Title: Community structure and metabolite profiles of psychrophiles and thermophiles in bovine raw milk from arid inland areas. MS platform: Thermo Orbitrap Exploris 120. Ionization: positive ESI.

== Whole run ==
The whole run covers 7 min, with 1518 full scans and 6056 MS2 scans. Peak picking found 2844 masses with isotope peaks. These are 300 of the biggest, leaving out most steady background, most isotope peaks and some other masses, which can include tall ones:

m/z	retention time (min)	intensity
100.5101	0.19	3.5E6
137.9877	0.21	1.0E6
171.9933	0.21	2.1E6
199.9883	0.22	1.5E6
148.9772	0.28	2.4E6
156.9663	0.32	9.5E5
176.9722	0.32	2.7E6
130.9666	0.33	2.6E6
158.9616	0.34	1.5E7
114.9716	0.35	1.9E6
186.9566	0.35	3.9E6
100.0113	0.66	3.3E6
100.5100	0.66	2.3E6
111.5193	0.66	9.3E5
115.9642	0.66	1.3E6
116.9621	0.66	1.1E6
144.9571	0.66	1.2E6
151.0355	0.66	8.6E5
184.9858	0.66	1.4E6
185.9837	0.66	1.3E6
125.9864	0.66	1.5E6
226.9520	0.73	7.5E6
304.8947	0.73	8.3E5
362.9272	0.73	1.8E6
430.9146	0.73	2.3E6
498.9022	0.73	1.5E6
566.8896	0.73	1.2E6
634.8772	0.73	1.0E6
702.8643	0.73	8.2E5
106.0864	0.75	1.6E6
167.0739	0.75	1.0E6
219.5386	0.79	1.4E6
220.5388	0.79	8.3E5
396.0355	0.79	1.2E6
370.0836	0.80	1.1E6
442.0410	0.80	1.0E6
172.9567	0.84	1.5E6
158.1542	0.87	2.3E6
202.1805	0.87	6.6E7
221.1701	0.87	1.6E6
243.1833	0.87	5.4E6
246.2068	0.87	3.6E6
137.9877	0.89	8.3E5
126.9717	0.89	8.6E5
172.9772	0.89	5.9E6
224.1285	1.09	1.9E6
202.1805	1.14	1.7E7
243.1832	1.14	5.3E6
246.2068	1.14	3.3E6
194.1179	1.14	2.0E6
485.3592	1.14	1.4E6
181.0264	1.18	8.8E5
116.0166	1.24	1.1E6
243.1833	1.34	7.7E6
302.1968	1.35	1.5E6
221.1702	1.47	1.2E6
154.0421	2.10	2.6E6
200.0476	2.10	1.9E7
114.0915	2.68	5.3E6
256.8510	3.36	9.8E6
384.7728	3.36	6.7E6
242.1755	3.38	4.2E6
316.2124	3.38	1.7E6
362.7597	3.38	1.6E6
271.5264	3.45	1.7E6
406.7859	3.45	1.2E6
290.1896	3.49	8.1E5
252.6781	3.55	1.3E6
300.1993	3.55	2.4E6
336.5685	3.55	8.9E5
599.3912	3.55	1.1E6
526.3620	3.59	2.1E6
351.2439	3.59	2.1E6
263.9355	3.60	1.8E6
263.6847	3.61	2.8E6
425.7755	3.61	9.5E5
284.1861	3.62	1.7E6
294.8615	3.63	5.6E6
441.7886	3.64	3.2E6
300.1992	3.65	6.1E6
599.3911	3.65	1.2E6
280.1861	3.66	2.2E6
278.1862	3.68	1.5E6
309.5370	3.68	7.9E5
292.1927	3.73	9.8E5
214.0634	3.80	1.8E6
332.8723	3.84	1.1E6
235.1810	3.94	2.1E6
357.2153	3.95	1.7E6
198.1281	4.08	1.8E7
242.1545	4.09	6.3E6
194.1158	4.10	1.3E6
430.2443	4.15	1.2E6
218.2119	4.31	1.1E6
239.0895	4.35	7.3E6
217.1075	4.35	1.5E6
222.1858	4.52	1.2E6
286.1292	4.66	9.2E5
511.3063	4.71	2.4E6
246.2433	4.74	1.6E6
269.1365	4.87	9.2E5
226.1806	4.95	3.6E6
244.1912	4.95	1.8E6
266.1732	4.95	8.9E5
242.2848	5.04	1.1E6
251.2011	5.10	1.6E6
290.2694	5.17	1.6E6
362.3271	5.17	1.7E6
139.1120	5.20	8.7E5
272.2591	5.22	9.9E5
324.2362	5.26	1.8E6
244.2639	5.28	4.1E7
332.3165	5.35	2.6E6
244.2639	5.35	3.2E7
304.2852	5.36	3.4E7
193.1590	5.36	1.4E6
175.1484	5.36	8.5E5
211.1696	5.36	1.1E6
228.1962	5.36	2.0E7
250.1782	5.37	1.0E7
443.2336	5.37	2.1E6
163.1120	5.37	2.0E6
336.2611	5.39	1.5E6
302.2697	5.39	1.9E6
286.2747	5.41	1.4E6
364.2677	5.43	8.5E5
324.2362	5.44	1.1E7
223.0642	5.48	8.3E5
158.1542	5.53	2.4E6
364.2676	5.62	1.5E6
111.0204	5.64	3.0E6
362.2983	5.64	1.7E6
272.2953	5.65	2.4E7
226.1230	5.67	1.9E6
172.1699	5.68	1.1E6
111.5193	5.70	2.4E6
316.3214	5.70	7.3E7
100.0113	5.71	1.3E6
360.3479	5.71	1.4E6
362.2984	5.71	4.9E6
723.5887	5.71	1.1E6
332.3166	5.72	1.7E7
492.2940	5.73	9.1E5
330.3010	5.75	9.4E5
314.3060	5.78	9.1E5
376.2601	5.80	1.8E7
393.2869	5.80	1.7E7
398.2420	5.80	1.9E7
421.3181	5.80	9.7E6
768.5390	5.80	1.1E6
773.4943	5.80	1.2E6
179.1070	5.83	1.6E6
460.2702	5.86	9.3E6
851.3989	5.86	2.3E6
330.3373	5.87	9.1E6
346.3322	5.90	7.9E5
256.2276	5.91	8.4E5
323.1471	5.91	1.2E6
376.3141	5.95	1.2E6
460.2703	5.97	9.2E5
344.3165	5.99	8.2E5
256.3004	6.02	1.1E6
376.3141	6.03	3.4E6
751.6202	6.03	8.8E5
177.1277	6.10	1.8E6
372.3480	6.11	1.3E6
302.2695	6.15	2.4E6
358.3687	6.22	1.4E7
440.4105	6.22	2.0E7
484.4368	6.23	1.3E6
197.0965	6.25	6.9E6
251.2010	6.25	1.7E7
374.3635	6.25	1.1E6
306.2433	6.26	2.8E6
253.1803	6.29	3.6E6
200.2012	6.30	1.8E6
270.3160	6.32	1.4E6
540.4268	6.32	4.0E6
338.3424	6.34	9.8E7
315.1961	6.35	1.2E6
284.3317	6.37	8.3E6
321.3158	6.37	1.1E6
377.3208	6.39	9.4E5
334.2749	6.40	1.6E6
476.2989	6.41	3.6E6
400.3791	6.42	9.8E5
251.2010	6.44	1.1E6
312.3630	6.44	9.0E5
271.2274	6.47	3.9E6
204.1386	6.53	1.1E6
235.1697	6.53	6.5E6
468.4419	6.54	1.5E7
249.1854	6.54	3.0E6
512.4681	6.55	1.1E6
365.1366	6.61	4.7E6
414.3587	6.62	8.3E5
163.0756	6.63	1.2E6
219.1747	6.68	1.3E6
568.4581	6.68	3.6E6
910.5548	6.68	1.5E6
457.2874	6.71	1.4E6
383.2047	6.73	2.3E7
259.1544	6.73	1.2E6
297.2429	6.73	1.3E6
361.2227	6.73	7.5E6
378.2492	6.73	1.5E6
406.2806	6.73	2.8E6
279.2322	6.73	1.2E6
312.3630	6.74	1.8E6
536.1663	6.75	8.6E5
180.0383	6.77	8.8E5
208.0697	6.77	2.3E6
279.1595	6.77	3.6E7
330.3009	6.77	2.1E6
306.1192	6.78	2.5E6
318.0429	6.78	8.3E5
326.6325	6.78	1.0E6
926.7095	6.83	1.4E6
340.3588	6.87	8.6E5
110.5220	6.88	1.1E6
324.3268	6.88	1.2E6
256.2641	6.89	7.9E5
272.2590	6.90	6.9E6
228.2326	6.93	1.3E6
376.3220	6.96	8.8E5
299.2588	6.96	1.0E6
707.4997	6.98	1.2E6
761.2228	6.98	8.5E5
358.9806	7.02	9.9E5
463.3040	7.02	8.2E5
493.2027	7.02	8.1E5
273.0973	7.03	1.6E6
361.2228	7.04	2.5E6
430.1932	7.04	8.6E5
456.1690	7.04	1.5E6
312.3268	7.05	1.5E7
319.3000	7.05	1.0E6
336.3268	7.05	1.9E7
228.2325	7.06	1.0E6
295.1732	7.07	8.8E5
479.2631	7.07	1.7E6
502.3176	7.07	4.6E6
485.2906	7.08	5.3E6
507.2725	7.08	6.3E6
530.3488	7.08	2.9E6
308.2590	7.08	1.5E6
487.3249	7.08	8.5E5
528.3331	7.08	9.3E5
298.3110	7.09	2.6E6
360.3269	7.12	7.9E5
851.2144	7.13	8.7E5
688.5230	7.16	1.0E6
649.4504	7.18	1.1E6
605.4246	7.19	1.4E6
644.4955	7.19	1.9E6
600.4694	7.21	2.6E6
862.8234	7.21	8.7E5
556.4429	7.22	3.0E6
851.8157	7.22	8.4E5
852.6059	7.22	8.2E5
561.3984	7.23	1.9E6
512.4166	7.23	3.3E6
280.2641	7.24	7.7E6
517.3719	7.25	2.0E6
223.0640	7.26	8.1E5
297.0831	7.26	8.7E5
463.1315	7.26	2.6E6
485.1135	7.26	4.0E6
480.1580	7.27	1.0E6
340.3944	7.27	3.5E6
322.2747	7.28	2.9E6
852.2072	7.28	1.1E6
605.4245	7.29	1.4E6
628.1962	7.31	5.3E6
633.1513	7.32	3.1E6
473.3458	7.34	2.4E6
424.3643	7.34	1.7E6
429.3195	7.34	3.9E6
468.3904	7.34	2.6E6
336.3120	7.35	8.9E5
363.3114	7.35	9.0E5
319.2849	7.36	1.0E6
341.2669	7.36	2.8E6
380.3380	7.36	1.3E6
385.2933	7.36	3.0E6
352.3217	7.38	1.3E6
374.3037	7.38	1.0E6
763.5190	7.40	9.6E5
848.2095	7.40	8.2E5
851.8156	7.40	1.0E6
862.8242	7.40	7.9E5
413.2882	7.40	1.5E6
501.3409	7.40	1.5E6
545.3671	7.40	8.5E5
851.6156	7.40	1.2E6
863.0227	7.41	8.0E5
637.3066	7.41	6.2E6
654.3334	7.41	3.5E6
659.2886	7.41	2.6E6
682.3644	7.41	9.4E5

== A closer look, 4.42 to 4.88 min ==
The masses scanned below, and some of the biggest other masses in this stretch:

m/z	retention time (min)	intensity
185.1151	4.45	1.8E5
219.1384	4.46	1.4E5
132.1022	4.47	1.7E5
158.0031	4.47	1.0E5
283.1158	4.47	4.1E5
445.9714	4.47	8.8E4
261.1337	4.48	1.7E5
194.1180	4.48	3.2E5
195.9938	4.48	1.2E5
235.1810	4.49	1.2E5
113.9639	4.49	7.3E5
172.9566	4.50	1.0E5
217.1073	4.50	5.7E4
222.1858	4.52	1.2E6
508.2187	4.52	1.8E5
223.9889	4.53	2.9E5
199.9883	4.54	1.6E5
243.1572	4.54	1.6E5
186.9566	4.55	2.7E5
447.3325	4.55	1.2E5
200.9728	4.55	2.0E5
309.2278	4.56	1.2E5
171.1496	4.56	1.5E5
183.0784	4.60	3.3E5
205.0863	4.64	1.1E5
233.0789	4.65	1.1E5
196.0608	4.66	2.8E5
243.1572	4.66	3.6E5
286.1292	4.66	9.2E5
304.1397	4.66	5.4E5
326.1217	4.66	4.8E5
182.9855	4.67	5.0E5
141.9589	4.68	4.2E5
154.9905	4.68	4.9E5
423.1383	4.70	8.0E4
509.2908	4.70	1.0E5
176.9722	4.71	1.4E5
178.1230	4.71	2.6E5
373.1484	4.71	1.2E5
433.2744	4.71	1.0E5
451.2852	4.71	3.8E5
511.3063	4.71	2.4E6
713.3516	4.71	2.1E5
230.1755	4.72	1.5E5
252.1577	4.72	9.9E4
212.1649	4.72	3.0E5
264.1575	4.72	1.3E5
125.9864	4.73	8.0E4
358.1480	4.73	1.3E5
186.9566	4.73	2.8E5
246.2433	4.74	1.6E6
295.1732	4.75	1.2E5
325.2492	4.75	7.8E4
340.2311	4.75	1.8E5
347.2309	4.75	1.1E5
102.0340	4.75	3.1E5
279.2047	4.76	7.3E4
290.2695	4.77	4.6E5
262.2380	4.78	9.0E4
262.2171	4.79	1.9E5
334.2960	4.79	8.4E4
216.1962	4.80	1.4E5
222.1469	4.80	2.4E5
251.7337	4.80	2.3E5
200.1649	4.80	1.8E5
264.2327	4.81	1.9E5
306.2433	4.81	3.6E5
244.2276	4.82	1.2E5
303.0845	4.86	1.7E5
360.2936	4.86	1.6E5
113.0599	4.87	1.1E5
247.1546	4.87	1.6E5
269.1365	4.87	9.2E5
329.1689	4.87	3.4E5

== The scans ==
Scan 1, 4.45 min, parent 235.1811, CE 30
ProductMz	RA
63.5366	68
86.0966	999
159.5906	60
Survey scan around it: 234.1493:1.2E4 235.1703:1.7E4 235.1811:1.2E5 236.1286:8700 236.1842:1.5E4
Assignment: Ion C14H23N2O+, likely [M+H]+ of C14H22N2O; structure open. A better scan would help confirm this.
Assigned peaks:
- 86.0966: C5H12N+

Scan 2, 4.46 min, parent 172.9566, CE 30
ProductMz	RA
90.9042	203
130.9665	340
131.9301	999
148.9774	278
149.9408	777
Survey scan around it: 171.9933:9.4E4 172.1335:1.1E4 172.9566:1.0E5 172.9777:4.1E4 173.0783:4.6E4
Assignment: Reads as inorganic or metal-containing ion.

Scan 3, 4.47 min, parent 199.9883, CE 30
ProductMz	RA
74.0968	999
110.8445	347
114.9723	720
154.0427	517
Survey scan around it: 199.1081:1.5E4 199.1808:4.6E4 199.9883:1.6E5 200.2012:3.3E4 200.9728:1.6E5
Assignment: Reads as iron adduct ion (FeC5H8N2O3+). A better scan would help confirm this.

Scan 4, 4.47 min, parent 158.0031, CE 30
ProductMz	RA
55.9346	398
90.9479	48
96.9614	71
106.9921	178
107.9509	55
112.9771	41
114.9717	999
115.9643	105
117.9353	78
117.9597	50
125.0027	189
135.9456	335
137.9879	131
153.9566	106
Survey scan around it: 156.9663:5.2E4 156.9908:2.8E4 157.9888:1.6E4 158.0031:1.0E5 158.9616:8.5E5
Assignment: Reads as inorganic or metal-containing ion.

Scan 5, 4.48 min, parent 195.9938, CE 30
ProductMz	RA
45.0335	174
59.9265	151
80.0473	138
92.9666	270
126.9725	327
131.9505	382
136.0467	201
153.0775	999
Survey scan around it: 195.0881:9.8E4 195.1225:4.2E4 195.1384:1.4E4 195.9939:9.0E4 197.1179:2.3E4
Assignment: No annotation.

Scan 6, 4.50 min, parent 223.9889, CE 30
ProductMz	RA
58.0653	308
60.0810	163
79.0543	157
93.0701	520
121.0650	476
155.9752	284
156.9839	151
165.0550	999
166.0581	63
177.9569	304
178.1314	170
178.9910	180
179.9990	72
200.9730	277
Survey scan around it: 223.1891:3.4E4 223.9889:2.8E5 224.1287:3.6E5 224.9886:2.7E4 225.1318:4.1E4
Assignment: No annotation. The spectrum may be mixed.

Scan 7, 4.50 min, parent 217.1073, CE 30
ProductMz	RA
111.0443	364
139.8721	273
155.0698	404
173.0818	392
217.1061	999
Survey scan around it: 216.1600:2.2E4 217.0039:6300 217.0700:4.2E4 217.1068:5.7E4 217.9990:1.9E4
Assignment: Tentative composition C10H17O5+.
Possible structures for C10H16O5 [M+H]+ (probability):
- 0.15 Lactone G (AA-DEG), O=C1CCCCC(=O)OCCOCCO1
- 0.85 not listed
Assigned peaks:
- 111.0443: C6H7O2+
- 155.0698: C8H11O3+ (loss of C2H6O2)
- 173.0818: C8H13O4+ (loss of C2H4O)
- 217.1061: C10H17O5+ (precursor)

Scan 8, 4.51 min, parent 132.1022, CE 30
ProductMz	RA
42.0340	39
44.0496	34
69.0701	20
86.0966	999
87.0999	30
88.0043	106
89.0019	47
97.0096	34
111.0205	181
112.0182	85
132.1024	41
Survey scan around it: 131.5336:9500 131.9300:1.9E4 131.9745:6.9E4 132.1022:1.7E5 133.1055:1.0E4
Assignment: Ion C6H14NO2+, likely [M+H]+ of C6H13NO2; structure open. Class: Carboxylic acids and derivatives. A better scan would help confirm this.
Possible structures for C6H13NO2 [M+H]+ (probability):
- 0.12 Leucine, CC(C)CC(N)C(=O)O
- 0.06 Isoleucine, CCC(C)C(N)C(=O)O
- 0.04 Norleucine, CCCCC(N)C(=O)O
- 0.78 not listed
Assigned peaks:
- 86.0966: C5H12N+ (loss of CH2O2)
- 132.1024: C6H14NO2+ (precursor)

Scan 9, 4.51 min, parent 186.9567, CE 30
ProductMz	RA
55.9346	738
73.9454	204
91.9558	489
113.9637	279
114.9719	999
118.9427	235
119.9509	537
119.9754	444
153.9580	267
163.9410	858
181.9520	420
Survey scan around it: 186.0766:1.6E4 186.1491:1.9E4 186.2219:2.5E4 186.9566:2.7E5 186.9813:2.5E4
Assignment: Reads as inorganic or metal-containing ion.

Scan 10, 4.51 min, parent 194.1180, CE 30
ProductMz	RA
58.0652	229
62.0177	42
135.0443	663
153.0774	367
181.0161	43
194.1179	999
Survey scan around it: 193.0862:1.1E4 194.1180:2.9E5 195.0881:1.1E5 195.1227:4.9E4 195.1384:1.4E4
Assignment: Ion C11H16NO2+, likely [M+H]+ of C11H15NO2; structure open.
Possible structures for C11H15NO2 [M+H]+ (probability):
- 0.09 1,3-Benzodioxolylbutanamine, CCC(N)Cc1ccc2c(c1)OCO2
- 0.04 CNC(C)Cc1cccc(C(=O)O)c1 (in silico)
- 0.03 3-[[ethyl(methyl)amino]methyl]benzoic acid, CCN(C)Cc1cccc(C(=O)O)c1
- 0.84 not listed
Assigned peaks:
- 58.0652: C3H8N+
- 135.0443: C8H7O2+ (loss of C3H9N)
- 194.1179: C11H16NO2+ (precursor)

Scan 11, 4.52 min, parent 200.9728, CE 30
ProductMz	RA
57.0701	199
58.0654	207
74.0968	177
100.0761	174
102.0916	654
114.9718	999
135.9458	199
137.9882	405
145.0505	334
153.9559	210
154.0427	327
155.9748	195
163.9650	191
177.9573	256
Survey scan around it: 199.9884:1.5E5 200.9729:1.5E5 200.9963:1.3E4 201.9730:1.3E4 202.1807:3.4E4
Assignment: Reads as metal adduct ion.

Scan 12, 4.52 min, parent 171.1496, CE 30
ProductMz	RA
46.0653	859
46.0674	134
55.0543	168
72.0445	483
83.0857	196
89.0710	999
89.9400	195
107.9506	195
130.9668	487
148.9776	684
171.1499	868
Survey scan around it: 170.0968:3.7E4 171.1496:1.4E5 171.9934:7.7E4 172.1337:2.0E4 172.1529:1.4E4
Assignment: Tentatively 3-Cyclohexyl-1,1-dimethylurea, CN(C)C(=O)NC1CCCCC1 (C9H18N2O, [M+H]+).
Possible structures for C9H18N2O [M+H]+ (probability):
- 0.58 3-Cyclohexyl-1,1-dimethylurea, CN(C)C(=O)NC1CCCCC1
- 0.42 not listed
Assigned peaks:
- 46.0653: C2H8N+
- 55.0543: C4H7+
- 72.0445: C3H6NO+ (loss of C6H13N)
- 83.0857: C6H11+ (loss of C3H8N2O)
- 89.0710: C3H9N2O+ (loss of C6H10)
- 171.1499: C9H19N2O+ (precursor)

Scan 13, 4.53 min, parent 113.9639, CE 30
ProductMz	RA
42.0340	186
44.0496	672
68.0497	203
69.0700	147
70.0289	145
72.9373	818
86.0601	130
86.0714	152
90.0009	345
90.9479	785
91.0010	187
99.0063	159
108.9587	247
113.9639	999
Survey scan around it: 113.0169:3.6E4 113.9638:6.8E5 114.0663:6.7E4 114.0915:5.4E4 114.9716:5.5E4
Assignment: Reads as iron adduct ion (FeC2H4NO+).

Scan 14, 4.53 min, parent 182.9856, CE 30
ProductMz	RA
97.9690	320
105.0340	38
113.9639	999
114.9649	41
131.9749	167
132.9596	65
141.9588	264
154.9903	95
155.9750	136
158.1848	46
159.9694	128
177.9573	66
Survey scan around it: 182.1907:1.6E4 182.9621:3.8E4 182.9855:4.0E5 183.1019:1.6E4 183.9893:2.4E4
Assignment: Reads as inorganic or metal-containing ion.

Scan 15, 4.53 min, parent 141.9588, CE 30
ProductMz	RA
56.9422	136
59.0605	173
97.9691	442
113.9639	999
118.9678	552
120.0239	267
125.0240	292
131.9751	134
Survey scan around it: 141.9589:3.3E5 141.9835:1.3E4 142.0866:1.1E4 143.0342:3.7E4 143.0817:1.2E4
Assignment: Reads as inorganic or metal-containing ion.

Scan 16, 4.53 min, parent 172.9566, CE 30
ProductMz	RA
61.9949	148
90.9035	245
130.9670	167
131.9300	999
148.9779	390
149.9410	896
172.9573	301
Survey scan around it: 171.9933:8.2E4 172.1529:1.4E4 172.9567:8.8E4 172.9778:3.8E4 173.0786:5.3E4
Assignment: Reads as inorganic or metal-containing ion. The spectrum may be mixed.

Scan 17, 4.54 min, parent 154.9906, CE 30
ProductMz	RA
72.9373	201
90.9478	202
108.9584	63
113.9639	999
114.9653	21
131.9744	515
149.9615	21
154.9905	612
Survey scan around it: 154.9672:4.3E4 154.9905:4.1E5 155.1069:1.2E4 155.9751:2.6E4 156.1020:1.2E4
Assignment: Reads as inorganic or metal-containing ion.

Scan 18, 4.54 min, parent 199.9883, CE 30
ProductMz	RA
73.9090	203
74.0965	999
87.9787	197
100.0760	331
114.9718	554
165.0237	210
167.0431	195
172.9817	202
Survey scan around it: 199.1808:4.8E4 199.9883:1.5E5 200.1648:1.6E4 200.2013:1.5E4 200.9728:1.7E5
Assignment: Reads as iron adduct ion (FeC5H8N2O3+). A better scan would help confirm this.

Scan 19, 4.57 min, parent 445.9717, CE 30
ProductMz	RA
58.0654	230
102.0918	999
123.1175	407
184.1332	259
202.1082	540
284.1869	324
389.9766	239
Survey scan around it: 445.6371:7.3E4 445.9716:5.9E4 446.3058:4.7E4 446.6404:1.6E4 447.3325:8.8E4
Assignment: Unknown. The spectrum may be mixed.

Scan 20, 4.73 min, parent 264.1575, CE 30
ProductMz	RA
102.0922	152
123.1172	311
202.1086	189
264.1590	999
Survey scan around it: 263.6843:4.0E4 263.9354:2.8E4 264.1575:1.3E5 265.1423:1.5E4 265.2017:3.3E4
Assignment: Tentative composition C13H23NNaO3+. This ion alone may not settle the call.
Assigned peaks:
- 102.0922: C5H12NO+
- 123.1172: C9H15+
- 264.1590: C13H23NNaO3+ (precursor)

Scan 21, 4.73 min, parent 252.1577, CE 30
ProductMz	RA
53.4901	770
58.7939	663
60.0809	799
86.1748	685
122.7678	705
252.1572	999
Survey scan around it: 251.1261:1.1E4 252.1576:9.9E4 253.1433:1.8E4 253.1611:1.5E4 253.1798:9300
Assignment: Ion formula C12H23NNaO3+; adduct and structure open. This ion alone may not settle the call. Much of the strong signal is not assigned to this ion.

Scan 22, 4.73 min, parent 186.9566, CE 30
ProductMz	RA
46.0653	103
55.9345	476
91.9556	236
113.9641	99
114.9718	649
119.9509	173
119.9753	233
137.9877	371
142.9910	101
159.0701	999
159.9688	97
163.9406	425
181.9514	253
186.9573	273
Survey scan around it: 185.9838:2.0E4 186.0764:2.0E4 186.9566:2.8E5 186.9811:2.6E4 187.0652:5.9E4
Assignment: Reads as inorganic or metal-containing ion.

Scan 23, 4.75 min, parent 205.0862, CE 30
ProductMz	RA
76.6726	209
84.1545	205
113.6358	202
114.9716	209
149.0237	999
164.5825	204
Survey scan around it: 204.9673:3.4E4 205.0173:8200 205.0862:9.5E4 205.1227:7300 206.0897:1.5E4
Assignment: Ion formula C12H13O3+; adduct and structure open. A better scan would help confirm this. Much of the strong signal is not assigned to this ion.

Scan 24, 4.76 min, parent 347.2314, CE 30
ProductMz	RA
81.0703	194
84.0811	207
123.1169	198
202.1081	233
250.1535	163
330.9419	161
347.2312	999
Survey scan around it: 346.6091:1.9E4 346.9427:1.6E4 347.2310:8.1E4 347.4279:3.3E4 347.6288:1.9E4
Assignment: Tentative composition C18H32N2NaO3+. This ion alone may not settle the call. The spectrum may be mixed.
Assigned peaks:
- 81.0703: C6H9+
- 84.0811: C5H10N+
- 123.1169: C9H15+
- 202.1081: C10H15N2NaO+•
- 347.2312: C18H32N2NaO3+ (precursor)

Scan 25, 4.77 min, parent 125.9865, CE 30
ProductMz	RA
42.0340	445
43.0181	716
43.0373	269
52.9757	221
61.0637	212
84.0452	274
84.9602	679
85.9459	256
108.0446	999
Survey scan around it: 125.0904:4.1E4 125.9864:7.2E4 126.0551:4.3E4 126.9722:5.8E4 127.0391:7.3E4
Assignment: Reads as inorganic or metal-containing ion. A better scan would help confirm this.

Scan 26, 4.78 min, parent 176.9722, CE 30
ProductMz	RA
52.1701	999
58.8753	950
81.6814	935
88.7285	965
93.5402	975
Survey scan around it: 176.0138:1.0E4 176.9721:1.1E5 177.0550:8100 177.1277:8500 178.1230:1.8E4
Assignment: Reads as inorganic or metal-containing ion. A better scan would help confirm this.

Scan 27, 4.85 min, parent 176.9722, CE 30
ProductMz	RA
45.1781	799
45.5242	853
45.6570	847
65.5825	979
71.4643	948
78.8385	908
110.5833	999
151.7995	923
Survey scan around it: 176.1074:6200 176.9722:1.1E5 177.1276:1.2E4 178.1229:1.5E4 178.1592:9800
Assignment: Reads as inorganic or metal-containing ion. A better scan would help confirm this.

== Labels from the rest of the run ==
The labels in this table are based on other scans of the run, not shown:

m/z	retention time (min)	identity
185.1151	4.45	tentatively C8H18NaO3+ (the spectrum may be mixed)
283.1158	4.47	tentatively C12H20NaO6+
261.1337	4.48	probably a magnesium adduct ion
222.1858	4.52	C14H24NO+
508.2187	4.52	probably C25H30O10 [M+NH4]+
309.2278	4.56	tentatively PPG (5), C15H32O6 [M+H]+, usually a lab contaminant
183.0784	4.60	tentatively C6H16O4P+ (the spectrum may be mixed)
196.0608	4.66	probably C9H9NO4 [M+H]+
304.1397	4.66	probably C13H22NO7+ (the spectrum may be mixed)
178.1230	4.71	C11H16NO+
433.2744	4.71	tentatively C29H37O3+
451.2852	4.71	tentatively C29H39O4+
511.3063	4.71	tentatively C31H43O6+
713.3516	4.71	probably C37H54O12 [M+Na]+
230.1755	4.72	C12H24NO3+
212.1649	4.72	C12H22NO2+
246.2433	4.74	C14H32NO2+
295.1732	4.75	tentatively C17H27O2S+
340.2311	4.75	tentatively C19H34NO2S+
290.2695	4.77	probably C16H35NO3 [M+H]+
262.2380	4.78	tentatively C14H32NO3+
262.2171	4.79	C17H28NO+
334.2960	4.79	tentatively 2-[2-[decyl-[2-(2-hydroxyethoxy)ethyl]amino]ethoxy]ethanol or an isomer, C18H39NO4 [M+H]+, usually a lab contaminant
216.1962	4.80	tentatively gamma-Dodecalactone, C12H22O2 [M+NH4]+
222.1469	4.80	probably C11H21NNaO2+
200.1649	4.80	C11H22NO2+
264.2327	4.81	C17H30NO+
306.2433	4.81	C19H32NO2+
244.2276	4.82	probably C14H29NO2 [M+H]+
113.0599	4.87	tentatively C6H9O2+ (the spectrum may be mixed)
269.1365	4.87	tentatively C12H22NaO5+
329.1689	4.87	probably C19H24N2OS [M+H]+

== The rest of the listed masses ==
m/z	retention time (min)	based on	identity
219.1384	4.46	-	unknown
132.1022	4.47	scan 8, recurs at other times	probably C6H13NO2 [M+H]+ (perhaps background, or a peak's tail)
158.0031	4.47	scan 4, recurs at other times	probably an inorganic or metal-containing ion (perhaps background, or a peak's tail)
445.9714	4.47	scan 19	unknown
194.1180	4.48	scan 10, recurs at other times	probably C11H15NO2 [M+H]+ (perhaps background, or a peak's tail)
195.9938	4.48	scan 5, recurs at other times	unknown (perhaps background, or a peak's tail)
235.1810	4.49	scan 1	probably C14H22N2O [M+H]+
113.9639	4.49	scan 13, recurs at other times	probably an iron adduct ion (perhaps background, or a peak's tail)
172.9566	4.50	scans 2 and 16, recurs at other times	probably an inorganic or metal-containing ion (perhaps background, or a peak's tail)
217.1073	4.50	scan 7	tentatively C10H17O5+
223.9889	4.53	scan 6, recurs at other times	unknown (perhaps background, or a peak's tail)
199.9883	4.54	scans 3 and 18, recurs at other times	probably an iron adduct ion (perhaps background, or a peak's tail)
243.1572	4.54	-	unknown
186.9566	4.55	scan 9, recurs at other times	probably an inorganic or metal-containing ion (perhaps background, or a peak's tail)
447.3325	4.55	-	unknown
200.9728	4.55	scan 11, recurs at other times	probably a metal adduct ion (perhaps background, or a peak's tail)
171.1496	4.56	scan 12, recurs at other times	tentatively 3-Cyclohexyl-1,1-dimethylurea, C9H18N2O [M+H]+ (perhaps background, or a peak's tail)
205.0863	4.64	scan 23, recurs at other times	probably C12H13O3+ (the spectrum may be mixed) (perhaps background, or a peak's tail)
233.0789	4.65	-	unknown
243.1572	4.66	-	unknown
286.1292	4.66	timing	probably [M+H-H2O]+ of the molecule that gives 304.1397 (C13H21NO7)
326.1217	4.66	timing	probably [M+Na]+ of the molecule that gives 304.1397 (C13H21NO7)
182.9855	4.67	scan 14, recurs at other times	probably an inorganic or metal-containing ion (perhaps background, or a peak's tail)
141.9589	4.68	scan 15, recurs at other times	probably an inorganic or metal-containing ion (perhaps background, or a peak's tail)
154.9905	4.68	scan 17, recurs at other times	probably an inorganic or metal-containing ion (perhaps background, or a peak's tail)
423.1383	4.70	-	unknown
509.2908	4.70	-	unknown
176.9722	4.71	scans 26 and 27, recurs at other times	probably an inorganic or metal-containing ion (perhaps background, or a peak's tail)
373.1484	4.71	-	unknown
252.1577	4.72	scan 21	probably C12H23NNaO3+ (the spectrum may be mixed)
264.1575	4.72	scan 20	tentatively C13H23NNaO3+
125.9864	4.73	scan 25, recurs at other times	probably an inorganic or metal-containing ion (perhaps background, or a peak's tail)
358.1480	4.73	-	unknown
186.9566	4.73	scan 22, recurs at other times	probably an inorganic or metal-containing ion (perhaps background, or a peak's tail)
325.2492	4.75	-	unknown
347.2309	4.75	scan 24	tentatively C18H32N2NaO3+ (the spectrum may be mixed)
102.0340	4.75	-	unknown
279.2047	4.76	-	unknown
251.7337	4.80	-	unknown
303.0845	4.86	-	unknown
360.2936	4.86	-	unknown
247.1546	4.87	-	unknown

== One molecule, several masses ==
- At 4.66 min, 3 masses probably come from one molecule, C13H21NO7: 304.1397 [M+H]+, 326.1217 [M+Na]+ and 286.1292 [M+H-H2O]+.